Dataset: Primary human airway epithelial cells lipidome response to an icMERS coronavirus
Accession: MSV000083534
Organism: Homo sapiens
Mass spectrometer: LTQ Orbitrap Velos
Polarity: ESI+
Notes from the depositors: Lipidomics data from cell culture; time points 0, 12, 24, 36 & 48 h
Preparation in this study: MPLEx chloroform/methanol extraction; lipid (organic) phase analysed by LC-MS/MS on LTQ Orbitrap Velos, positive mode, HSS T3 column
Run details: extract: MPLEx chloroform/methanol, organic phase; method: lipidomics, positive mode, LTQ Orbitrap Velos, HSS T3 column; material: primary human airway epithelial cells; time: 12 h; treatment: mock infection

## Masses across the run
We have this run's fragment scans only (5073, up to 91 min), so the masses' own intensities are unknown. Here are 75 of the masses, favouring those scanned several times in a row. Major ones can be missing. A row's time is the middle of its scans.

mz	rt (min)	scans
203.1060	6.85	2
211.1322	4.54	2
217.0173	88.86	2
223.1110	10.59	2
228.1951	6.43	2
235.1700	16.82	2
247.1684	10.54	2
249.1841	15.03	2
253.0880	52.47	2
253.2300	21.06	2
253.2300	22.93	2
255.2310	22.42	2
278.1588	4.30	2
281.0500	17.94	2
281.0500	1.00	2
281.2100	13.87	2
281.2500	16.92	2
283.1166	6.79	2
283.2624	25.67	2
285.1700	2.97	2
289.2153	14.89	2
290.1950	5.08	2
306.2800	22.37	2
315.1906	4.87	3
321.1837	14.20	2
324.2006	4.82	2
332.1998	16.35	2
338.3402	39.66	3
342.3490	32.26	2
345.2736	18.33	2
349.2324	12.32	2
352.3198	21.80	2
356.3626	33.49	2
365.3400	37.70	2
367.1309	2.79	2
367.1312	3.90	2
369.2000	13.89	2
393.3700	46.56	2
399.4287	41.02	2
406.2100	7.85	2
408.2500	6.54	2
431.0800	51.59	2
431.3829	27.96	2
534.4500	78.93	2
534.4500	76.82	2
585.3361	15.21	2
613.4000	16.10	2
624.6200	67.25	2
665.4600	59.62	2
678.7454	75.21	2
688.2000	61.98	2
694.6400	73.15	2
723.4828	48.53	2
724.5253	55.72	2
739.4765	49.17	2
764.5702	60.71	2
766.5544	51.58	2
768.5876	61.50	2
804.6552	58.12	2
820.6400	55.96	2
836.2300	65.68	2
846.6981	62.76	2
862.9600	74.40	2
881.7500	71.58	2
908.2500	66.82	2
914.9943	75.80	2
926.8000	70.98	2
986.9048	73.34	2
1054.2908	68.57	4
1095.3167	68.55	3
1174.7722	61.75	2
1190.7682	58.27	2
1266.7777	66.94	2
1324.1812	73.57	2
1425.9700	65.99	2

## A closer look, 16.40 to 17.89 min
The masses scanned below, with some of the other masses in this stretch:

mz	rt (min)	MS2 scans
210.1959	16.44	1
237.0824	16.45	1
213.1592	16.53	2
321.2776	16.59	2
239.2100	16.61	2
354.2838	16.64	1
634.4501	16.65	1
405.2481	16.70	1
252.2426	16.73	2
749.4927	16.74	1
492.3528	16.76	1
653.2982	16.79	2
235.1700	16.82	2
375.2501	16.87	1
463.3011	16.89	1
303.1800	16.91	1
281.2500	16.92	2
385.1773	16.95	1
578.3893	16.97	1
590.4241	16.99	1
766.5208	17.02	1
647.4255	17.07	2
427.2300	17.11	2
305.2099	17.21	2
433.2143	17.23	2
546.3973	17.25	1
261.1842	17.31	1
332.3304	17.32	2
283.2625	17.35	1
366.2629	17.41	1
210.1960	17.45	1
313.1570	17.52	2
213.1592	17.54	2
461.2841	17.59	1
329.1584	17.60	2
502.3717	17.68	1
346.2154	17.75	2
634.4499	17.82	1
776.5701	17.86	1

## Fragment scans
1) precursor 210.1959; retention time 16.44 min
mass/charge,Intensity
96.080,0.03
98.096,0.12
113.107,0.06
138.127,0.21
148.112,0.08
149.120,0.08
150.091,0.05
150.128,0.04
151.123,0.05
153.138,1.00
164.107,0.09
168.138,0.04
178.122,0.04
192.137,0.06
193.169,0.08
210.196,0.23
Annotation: Likely formula C12H23N3 ([M+H]+, ion C12H24N3+). (p = 0.85).
Peaks: m/z 210.196 C12H24N3+ precursor; m/z 193.169 C12H21N2+ loss of NH3; m/z 153.138 C9H17N2+ loss of C3H7N; m/z 151.123 C9H15N2+ loss of C3H9N; m/z 150.128 C10H16N+ loss of C2H8N2; m/z 138.127 C9H16N+ loss of C3H8N2; m/z 113.107 C6H13N2+ loss of C6H11N; m/z 98.096 C6H12N+

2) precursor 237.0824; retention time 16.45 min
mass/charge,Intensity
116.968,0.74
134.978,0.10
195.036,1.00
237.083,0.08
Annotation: Reads as inorganic or metal-containing ion. (p = 0.93)

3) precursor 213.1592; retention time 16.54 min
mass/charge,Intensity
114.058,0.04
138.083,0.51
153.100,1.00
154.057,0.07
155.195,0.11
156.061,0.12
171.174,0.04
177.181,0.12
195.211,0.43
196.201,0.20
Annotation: Composition C11H21N2O2+; not identified further. A better scan would help confirm this. Some main peaks are unassigned, so the spectrum may be mixed.

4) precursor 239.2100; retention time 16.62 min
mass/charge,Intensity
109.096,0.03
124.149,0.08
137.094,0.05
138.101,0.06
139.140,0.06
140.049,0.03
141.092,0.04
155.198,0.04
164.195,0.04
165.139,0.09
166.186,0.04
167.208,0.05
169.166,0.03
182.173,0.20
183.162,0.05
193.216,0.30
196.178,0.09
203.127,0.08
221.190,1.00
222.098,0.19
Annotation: Composition C14H27N2O+; not identified further. A better scan would help confirm this. Some main peaks are unassigned, so the spectrum may be mixed.

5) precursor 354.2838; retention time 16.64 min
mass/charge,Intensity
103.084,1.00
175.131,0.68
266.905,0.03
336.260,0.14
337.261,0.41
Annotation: No annotation.

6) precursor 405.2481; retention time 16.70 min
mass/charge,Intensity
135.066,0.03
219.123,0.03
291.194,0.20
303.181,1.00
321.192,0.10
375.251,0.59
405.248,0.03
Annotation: Tentative formulas, best first: C21H33N4O4+ 0.21.

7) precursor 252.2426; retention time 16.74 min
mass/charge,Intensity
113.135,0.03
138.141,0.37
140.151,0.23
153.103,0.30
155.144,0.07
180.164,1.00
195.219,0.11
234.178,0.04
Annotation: Composition C15H30N3+; not identified further. A better scan would help confirm this. Some main peaks are unassigned, so the spectrum may be mixed.

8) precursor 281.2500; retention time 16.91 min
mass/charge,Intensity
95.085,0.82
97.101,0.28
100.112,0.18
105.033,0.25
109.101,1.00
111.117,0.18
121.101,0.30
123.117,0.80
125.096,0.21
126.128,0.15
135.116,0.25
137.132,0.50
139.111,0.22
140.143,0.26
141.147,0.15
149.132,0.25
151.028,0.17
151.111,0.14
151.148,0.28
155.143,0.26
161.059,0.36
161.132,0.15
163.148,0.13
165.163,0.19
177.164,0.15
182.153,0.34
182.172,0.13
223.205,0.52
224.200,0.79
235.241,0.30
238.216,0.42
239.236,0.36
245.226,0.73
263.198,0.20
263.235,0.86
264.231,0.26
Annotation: Unassigned.

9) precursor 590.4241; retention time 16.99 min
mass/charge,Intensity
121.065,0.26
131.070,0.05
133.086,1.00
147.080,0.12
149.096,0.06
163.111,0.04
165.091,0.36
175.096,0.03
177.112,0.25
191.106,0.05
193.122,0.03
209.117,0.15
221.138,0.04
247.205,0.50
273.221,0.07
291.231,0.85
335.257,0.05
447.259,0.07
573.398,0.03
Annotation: Tentatively CCCCCCCCCc1ccc(OCCOCCOCCOCCOCCOCCOCCOCCO)cc1 or a related isomer (C31H56O9, [M+NH4]+). (p = 0.52).
Structure candidates for C31H56O9 [M+NH4]+, most likely first: 29% CCCCCCCCCc1ccc(OCCOCCOCCOCCOCCOCCOCCOCCO)cc1; 6% CCCCCCC(C)(C)c1ccc(OCCOCCOCCOCCOCCOCCOCCOCCO)cc1; 4% CCC(C)CCC(CC)c1ccc(OCCOCCOCCOCCOCCOCCOCCOCCO)cc1; 4% CCCCC(CCCC)c1ccc(OCCOCCOCCOCCOCCOCCOCCOCCO)cc1; 3% CCCCCC(C)(CC)c1ccc(OCCOCCOCCOCCOCCOCCOCCOCCO)cc1; 54% something else
Peaks: m/z 447.259 C22H39O9+; m/z 291.231 C19H31O2+; m/z 273.221 C19H29O+; m/z 247.205 C17H27O+; m/z 209.117 C12H17O3+; m/z 191.106 C12H15O2+; m/z 165.091 C10H13O2+; m/z 149.096 C10H13O+; m/z 147.080 C10H11O+; m/z 131.070 C6H11O3+; m/z 121.065 C8H9O+

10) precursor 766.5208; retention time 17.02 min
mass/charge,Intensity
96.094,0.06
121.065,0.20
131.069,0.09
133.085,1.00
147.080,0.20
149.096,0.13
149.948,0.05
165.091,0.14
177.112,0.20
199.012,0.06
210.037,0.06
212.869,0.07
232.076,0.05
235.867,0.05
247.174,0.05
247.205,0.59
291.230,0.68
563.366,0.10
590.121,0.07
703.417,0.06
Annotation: Small ions: 149.096 C10H13O+, 121.065 C8H9O+.

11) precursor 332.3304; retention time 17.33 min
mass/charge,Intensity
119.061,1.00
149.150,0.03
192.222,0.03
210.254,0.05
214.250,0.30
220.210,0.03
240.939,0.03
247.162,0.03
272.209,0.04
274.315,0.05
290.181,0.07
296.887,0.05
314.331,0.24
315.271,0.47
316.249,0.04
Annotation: Composition C23H42N+; not identified further. A better scan would help confirm this. Some main peaks are unassigned, so the spectrum may be mixed.

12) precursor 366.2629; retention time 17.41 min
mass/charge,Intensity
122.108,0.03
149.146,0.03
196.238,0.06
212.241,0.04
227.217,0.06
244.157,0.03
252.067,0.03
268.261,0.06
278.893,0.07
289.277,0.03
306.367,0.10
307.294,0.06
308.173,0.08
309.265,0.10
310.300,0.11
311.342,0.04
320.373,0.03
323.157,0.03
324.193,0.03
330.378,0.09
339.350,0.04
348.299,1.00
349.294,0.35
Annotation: Best ion formula, uncertain: C21H36NO4+. A better scan would help confirm this. Some main peaks are unassigned, so the spectrum may be mixed.

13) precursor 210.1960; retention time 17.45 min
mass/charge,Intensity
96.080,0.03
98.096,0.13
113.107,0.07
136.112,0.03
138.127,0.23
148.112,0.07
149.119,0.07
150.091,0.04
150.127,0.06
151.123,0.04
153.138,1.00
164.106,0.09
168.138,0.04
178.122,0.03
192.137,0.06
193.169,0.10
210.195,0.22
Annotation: Likely formula C12H23N3 ([M+H]+, ion C12H24N3+). (p = 0.85).
Peaks: m/z 210.195 C12H24N3+ precursor; m/z 193.169 C12H21N2+ loss of NH3; m/z 153.138 C9H17N2+ loss of C3H7N; m/z 150.127 C10H16N+ loss of C2H8N2; m/z 138.127 C9H16N+ loss of C3H8N2; m/z 113.107 C6H13N2+ loss of C6H11N; m/z 98.096 C6H12N+

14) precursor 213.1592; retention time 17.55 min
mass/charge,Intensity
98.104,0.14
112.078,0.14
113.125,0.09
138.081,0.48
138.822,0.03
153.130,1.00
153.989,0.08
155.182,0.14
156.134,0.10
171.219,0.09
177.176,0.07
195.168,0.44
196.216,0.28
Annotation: Composition C11H21N2O2+; not identified further. A better scan would help confirm this. Some main peaks are unassigned, so the spectrum may be mixed.

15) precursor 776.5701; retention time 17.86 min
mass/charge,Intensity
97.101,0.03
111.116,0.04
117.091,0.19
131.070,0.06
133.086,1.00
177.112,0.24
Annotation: Tentatively CCCCCCCCCCCCOCCOCCOCCOCCOCCOCCOCCOCCOCCOCCOCCOCCOCCO or a related isomer (C38H78O14, [M+NH4]+). (p = 0.55). Likely class: Organooxygen compounds.
Peaks: m/z 177.112 C8H17O4+; m/z 133.086 C6H13O3+; m/z 131.070 C6H11O3+; m/z 117.091 C6H13O2+; m/z 111.116 C8H15+

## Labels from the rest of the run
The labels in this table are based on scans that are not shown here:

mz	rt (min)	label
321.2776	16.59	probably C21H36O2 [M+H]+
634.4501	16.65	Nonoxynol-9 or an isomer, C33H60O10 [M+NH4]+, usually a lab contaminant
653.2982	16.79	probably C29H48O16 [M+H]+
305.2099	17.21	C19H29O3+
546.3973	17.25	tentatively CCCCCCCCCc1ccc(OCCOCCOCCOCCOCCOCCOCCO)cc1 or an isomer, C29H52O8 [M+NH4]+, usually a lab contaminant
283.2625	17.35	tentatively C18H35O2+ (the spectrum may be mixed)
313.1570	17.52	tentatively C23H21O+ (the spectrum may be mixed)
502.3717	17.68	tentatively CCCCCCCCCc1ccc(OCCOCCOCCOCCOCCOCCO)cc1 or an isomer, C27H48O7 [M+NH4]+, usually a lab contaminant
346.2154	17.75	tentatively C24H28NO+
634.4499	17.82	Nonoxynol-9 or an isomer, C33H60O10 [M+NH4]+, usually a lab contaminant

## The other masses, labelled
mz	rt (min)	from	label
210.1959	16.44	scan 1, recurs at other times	probably C12H23N3 [M+H]+ (perhaps background, or a peak's tail)
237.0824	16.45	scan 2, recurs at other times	probably an inorganic or metal-containing ion (perhaps background, or a peak's tail)
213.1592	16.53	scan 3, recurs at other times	probably C11H21N2O2+ (the spectrum may be mixed) (perhaps background, or a peak's tail)
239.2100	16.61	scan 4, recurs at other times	probably C14H27N2O+ (the spectrum may be mixed) (perhaps background, or a peak's tail)
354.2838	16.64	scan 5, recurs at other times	not assigned (perhaps background, or a peak's tail)
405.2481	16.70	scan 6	not assigned
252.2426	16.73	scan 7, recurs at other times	probably C15H30N3+ (the spectrum may be mixed) (perhaps background, or a peak's tail)
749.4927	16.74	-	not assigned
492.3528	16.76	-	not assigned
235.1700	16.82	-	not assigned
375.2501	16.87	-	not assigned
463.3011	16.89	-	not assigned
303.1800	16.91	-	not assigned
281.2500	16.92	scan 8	not assigned
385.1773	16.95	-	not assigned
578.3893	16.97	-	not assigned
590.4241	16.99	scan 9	tentatively CCCCCCCCCc1ccc(OCCOCCOCCOCCOCCOCCOCCOCCO)cc1 or an isomer, C31H56O9 [M+NH4]+, usually a lab contaminant
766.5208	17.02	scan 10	not assigned
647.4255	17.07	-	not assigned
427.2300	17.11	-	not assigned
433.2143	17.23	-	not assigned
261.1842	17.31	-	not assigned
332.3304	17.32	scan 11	probably C23H42N+ (the spectrum may be mixed)
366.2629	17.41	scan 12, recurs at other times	tentatively C21H36NO4+ (the spectrum may be mixed) (perhaps background, or a peak's tail)
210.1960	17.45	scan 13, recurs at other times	probably C12H23N3 [M+H]+ (perhaps background, or a peak's tail)
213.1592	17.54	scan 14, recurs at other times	probably C11H21N2O2+ (the spectrum may be mixed) (perhaps background, or a peak's tail)
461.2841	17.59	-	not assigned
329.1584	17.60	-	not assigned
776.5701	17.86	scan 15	tentatively CCCCCCCCCCCCOCCOCCOCCOCCOCCOCCOCCOCCOCCOCCOCCOCCOCCO or an isomer, C38H78O14 [M+NH4]+, usually a lab contaminant